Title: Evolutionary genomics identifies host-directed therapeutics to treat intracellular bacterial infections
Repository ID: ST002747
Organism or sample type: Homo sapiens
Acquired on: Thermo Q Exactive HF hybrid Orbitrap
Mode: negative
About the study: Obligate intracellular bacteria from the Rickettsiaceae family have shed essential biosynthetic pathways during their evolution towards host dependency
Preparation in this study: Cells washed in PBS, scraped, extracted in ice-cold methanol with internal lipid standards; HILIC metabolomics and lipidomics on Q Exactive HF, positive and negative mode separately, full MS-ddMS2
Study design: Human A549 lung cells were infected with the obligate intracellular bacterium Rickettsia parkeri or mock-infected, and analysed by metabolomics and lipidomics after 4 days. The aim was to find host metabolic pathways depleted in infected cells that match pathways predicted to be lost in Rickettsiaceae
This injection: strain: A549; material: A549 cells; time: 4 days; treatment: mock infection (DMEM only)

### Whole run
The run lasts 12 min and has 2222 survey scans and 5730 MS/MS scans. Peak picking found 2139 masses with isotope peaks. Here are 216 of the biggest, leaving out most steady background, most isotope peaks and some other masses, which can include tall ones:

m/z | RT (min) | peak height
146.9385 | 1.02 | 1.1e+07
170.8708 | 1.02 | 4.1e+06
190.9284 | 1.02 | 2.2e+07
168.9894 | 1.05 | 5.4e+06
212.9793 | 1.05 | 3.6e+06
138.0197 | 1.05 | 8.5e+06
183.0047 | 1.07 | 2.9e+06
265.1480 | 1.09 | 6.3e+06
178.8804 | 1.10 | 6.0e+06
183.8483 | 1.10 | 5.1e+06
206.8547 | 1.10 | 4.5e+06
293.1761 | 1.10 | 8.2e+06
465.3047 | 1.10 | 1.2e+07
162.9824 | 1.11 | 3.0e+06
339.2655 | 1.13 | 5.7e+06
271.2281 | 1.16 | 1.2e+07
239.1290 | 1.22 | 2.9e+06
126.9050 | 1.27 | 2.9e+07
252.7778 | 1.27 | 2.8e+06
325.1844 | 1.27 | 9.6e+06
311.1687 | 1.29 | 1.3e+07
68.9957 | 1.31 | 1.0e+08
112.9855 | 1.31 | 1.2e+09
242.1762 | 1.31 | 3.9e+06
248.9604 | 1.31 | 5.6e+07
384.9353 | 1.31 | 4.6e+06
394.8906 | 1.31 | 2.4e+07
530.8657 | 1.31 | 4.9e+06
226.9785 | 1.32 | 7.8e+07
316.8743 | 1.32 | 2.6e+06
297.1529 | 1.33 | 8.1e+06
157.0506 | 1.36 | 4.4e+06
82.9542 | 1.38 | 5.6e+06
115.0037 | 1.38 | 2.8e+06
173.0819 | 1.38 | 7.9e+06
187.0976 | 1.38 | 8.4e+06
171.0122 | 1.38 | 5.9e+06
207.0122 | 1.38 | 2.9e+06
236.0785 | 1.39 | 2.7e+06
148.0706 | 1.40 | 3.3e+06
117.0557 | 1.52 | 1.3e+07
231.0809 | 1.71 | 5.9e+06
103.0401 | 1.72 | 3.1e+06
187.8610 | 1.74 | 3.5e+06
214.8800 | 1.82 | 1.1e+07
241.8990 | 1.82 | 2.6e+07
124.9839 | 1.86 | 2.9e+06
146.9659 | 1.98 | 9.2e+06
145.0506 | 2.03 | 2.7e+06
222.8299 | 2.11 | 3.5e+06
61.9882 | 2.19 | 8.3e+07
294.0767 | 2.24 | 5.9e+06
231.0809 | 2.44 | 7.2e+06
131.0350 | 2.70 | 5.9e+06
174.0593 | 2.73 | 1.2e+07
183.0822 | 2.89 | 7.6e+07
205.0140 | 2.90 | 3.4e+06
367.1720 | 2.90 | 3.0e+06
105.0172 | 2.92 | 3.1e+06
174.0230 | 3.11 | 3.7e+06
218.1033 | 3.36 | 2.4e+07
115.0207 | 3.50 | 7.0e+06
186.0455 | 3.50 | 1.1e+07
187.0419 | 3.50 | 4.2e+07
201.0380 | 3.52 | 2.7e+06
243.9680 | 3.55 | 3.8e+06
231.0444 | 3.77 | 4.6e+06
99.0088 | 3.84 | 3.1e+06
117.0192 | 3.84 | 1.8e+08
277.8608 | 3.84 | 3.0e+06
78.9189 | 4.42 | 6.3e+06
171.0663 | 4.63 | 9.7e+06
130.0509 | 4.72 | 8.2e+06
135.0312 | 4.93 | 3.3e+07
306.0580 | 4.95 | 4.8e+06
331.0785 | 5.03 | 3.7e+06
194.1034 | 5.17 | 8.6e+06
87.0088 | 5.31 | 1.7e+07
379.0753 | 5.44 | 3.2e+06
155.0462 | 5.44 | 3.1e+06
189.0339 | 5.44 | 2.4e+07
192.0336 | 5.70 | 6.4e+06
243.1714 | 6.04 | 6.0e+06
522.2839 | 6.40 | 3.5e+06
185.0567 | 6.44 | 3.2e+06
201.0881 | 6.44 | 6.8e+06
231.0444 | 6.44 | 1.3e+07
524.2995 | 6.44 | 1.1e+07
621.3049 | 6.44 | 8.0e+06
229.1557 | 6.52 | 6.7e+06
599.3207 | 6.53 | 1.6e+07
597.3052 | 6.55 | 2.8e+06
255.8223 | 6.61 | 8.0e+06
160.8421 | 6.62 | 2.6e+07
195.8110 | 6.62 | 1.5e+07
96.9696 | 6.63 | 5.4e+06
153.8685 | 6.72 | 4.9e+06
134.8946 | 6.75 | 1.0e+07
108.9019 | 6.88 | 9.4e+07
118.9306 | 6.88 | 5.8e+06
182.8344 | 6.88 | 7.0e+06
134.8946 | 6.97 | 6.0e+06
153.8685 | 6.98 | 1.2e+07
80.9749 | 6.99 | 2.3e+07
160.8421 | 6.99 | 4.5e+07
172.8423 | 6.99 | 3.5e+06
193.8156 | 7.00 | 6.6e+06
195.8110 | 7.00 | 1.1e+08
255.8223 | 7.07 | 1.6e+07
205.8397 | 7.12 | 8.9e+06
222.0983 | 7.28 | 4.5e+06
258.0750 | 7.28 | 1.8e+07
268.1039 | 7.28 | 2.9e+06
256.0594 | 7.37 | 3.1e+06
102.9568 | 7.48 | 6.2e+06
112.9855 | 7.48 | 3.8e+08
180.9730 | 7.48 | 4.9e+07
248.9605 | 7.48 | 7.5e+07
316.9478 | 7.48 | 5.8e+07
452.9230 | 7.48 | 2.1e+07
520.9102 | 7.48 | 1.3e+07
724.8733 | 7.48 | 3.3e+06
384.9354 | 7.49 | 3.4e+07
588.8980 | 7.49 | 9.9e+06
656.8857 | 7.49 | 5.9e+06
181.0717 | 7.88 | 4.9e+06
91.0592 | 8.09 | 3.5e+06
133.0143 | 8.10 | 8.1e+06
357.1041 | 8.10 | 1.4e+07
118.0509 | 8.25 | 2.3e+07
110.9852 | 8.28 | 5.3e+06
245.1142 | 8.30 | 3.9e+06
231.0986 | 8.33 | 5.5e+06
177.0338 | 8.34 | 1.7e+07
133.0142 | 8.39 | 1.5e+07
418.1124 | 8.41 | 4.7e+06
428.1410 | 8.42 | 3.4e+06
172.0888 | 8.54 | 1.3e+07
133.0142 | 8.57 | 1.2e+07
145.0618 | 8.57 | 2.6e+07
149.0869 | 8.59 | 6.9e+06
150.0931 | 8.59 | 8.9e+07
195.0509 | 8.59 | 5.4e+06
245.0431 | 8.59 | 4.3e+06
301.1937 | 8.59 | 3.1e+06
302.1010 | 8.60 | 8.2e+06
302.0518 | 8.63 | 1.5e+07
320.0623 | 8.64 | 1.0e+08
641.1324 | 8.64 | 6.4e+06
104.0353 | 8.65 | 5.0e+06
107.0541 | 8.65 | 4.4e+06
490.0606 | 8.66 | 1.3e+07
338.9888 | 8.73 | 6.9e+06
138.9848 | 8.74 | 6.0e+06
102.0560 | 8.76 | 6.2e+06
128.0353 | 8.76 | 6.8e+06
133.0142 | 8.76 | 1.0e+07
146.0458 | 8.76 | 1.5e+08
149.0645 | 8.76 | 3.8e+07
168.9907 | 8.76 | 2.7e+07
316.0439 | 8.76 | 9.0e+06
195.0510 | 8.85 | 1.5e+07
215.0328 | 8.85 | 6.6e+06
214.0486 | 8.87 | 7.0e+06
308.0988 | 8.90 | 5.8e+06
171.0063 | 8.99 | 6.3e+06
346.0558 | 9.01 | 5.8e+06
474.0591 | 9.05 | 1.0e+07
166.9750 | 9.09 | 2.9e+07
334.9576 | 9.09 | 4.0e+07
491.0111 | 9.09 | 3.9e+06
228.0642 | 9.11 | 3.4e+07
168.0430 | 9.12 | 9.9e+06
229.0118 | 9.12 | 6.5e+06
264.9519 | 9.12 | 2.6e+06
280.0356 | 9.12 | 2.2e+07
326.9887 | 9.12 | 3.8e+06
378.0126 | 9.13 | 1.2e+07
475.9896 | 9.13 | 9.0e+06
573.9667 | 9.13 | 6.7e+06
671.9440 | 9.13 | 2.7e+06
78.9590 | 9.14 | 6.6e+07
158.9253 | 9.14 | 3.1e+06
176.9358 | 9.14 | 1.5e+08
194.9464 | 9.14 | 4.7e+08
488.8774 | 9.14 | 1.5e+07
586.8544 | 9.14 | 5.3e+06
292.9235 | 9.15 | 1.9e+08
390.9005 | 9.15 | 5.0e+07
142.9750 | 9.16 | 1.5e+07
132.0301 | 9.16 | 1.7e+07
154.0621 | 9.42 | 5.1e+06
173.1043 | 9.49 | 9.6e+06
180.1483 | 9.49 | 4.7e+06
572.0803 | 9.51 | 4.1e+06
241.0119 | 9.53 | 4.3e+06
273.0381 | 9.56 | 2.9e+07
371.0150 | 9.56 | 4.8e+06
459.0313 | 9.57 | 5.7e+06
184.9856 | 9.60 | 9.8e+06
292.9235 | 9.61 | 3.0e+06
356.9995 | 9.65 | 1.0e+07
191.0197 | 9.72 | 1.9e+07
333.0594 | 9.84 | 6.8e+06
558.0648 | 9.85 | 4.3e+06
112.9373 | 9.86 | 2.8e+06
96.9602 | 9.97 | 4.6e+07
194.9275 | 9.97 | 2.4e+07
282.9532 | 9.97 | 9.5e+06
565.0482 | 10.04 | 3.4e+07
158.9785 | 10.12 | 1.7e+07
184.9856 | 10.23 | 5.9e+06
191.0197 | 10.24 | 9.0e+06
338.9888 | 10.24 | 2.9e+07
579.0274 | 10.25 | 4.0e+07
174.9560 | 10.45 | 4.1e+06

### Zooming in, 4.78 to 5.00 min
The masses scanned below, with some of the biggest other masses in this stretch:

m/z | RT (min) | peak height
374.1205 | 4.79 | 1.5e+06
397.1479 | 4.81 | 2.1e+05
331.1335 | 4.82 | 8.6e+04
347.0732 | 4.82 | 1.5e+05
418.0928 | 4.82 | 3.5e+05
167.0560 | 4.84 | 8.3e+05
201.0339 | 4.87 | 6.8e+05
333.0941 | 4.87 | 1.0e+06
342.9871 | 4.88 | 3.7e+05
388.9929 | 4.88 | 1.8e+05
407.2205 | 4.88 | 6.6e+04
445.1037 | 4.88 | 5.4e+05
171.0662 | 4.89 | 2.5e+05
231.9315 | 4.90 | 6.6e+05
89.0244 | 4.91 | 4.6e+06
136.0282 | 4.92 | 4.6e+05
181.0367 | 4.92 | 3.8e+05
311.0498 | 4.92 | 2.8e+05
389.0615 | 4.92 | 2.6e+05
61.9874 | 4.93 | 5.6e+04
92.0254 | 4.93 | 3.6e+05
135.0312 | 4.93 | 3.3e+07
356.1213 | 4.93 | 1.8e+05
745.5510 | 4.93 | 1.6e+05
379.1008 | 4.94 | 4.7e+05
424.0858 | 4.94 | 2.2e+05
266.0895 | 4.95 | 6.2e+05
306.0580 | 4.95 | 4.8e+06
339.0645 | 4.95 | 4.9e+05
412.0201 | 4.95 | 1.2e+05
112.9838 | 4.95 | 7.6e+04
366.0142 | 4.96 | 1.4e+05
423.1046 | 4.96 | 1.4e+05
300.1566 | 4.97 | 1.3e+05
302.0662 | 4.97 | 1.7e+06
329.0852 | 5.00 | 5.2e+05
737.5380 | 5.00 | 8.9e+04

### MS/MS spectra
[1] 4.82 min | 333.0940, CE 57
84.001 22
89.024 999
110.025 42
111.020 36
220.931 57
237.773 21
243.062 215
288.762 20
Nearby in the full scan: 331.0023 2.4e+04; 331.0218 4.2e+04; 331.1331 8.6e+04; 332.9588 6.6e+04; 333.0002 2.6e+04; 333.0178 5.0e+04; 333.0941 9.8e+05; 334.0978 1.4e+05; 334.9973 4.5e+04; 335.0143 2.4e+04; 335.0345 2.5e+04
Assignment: Assigned product ions: 243.062 C9H11N2O6-, 110.025 C5H4NO2-, 89.024 C3H5O3-. Best ion formula, uncertain: C12H17N2O9-.

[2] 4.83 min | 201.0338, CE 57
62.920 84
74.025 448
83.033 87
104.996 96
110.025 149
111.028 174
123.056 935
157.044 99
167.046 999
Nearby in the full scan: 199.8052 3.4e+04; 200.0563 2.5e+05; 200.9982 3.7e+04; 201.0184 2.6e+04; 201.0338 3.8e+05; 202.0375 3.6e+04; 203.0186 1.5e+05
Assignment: Assigned product ions: 167.046 C7H7N2O3-, 123.056 C6H7N2O-, 74.025 C2H4NO2-. Ion formula C7H9N2O3S-; adduct and structure open.

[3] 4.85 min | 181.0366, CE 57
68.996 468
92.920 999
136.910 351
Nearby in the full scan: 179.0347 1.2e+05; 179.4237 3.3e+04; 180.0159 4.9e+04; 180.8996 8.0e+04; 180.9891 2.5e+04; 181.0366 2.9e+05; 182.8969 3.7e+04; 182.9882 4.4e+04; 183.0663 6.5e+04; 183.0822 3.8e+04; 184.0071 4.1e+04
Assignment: Likely inorganic or metal-containing ion.

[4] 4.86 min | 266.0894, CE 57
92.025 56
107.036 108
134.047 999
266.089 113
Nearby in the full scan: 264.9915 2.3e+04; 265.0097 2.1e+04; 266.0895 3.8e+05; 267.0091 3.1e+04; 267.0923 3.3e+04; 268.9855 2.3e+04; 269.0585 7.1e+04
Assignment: Neutral losses: C5H8O4 to 134.047. Fragments: 134.047 C5H4N5-, 107.036 C4H3N4-, 92.025 C4H2N3-. Likely Adenosine, Nc1ncnc2c1ncn2C1OC(CO)C(O)C1O (C10H13N5O4, [M-H]-).
Possible structures for C10H13N5O4 [M-H]- (probability):
- Adenosine, Nc1ncnc2c1ncn2C1OC(CO)C(O)C1O, p=78%
- none of these, p=22%

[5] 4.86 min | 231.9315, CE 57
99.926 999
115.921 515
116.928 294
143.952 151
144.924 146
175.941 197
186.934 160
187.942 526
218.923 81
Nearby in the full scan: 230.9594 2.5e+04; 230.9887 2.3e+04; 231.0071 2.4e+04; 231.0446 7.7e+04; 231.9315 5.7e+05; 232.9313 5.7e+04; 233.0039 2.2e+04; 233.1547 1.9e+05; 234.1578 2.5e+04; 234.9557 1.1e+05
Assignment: Likely inorganic or metal-containing ion.

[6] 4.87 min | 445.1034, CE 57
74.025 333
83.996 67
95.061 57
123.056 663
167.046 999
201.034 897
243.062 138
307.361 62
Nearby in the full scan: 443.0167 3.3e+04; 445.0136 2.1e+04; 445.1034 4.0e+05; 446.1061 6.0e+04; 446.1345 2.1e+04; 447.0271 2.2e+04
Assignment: Tentative formulas, best first: C16H21N4O9S- 0.65. Top candidate: [M-H]- of C16H22N4O9S. If C16H21N4O9S-: assigned product ions: 243.062 C9H11N2O6-, 167.046 C7H7N2O3-, 123.056 C6H7N2O-, 74.025 C2H4NO2-. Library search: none.

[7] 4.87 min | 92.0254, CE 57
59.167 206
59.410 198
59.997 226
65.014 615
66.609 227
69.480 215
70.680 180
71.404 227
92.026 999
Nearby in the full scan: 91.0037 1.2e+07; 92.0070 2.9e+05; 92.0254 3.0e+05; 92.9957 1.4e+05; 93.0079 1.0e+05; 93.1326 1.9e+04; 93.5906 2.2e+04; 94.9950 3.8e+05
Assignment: Neutral losses: HCN to 65.014. Ion formula C4H2N3-; adduct and structure open. This scan alone may not settle the call.

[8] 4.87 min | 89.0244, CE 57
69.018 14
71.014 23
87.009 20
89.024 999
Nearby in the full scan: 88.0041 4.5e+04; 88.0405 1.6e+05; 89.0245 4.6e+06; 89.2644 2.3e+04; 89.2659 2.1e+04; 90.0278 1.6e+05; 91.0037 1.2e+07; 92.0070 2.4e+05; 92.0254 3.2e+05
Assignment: Neutral losses: H2O to 71.014. Likely formula C3H6O3 ([M-H]-, ion C3H5O3-).

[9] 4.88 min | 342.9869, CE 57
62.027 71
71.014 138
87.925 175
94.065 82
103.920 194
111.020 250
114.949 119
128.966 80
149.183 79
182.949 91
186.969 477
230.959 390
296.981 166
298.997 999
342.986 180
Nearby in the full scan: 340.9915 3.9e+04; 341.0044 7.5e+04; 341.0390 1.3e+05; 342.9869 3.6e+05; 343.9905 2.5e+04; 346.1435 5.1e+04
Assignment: Likely inorganic or metal-containing ion.

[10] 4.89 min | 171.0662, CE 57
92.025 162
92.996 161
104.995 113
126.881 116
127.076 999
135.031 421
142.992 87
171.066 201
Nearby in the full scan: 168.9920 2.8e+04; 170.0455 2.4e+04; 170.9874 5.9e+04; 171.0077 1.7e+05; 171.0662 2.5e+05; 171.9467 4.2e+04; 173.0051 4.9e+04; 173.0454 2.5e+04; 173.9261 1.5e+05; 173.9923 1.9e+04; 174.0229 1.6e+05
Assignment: Neutral losses: CO2 to 127.076. Likely formula C8H12O4 ([M-H]-, ion C8H11O4-). This scan alone may not settle the call.
Possible structures for C8H12O4 [M-H]- (probability):
- 1,4-Cyclohexanedicarboxylic acid, O=C(O)C1CCC(C(=O)O)CC1, p=21%
- cyclohexane-1,1-dicarboxylic acid, O=C(O)C1(C(=O)O)CCCCC1, p=5%
- 1,3-Cyclohexanedicarboxylic acid, O=C(O)C1CCCC(C(=O)O)C1, p=4%
- 2-methylcyclopentane-1,1-dicarboxylic acid, CC1CCCC1(C(=O)O)C(=O)O, p=3%
- none of these, p=67%

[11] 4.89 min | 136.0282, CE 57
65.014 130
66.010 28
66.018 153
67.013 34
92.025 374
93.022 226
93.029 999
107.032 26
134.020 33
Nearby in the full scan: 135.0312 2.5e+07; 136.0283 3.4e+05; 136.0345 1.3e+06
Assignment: No formula scored well. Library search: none. The spectrum may be mixed.

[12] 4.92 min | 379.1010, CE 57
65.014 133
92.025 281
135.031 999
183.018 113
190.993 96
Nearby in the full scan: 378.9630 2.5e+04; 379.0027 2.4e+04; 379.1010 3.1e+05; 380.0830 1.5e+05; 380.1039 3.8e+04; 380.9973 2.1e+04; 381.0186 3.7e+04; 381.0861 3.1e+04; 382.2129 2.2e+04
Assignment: No formula scored well. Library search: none.

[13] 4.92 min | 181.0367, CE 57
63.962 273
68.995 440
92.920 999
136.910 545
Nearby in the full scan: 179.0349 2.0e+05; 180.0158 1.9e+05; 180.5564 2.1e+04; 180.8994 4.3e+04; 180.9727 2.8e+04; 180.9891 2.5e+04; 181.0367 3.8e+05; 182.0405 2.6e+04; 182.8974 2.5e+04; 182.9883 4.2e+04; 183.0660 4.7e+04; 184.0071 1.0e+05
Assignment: Likely inorganic or metal-containing ion.

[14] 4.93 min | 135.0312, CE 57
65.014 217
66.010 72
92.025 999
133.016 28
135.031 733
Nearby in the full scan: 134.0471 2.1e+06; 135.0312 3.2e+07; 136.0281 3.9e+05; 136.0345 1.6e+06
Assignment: Peaks explained: 92.025 C4H2N3-, 65.014 C3HN2-. Ion formula C5H3N4O-; adduct and structure open.

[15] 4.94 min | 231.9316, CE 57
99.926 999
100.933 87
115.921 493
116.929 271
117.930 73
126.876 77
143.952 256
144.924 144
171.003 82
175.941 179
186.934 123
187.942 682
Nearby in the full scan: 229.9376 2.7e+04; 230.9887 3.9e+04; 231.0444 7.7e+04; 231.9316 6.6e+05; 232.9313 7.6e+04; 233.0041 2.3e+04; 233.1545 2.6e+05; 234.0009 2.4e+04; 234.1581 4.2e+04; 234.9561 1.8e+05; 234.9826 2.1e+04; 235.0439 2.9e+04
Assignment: Likely inorganic or metal-containing ion.

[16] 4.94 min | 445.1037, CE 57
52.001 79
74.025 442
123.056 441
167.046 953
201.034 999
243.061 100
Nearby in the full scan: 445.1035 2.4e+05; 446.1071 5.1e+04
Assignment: Tentative formulas, best first: C24H17N2O7- 0.47. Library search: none.

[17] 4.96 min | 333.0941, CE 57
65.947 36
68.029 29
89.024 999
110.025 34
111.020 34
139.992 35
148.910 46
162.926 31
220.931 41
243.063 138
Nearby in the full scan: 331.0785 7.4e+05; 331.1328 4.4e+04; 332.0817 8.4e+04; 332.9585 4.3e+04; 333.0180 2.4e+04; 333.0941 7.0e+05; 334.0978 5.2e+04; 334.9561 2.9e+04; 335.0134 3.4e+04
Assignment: Fragments: 243.063 C9H11N2O6-, 89.024 C3H5O3-. Best ion formula, uncertain: C12H17N2O9-.

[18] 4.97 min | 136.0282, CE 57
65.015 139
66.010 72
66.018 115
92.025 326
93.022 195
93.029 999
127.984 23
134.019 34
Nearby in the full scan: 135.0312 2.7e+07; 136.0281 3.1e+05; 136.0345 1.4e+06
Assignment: No formula scored well. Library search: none. The spectrum may be mixed.

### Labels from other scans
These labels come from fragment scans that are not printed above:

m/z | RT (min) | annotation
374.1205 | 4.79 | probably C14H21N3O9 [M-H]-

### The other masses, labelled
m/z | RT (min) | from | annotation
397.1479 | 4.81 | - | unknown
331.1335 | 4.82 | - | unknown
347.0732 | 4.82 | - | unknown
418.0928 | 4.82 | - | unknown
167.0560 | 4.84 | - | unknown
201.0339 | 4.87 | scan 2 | C7H9N2O3S-
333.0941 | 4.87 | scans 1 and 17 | tentatively C12H17N2O9-
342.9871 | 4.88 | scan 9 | probably an inorganic or metal-containing ion
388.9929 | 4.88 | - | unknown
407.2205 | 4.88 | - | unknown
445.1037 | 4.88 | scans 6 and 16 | unknown
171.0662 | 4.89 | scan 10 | probably C8H12O4 [M-H]-
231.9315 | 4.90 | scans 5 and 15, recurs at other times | probably an inorganic or metal-containing ion (perhaps background, or a peak's tail)
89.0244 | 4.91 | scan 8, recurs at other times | probably C3H6O3 [M-H]- (perhaps background, or a peak's tail)
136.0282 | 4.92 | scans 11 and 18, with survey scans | probably an isotope peak of 135.0312
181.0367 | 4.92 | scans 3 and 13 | probably an inorganic or metal-containing ion
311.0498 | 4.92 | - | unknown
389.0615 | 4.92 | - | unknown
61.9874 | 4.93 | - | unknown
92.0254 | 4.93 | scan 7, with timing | C4H2N3-, probably an in-source fragment of the molecule that gives 135.0312 (C5H3N4O-)
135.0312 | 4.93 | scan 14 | C5H3N4O-
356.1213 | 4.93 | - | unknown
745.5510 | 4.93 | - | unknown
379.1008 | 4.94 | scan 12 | unknown
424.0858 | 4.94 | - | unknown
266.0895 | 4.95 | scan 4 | likely Adenosine, C10H13N5O4 [M-H]-
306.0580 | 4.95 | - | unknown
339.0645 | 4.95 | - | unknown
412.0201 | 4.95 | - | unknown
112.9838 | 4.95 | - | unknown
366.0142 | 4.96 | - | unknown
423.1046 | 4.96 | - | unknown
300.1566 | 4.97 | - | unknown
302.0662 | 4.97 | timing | probably [M+Cl]- of the molecule that gives 266.0895 (likely Adenosine)
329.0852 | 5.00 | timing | probably [M+NO3]- of the molecule that gives 266.0895 (likely Adenosine)
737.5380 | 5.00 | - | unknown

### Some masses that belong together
- At 4.95 min, 3 masses probably come from one molecule, likely Adenosine (C10H13N5O4): 266.0895 [M-H]-, 302.0662 [M+Cl]- and 329.0852 [M+NO3]-.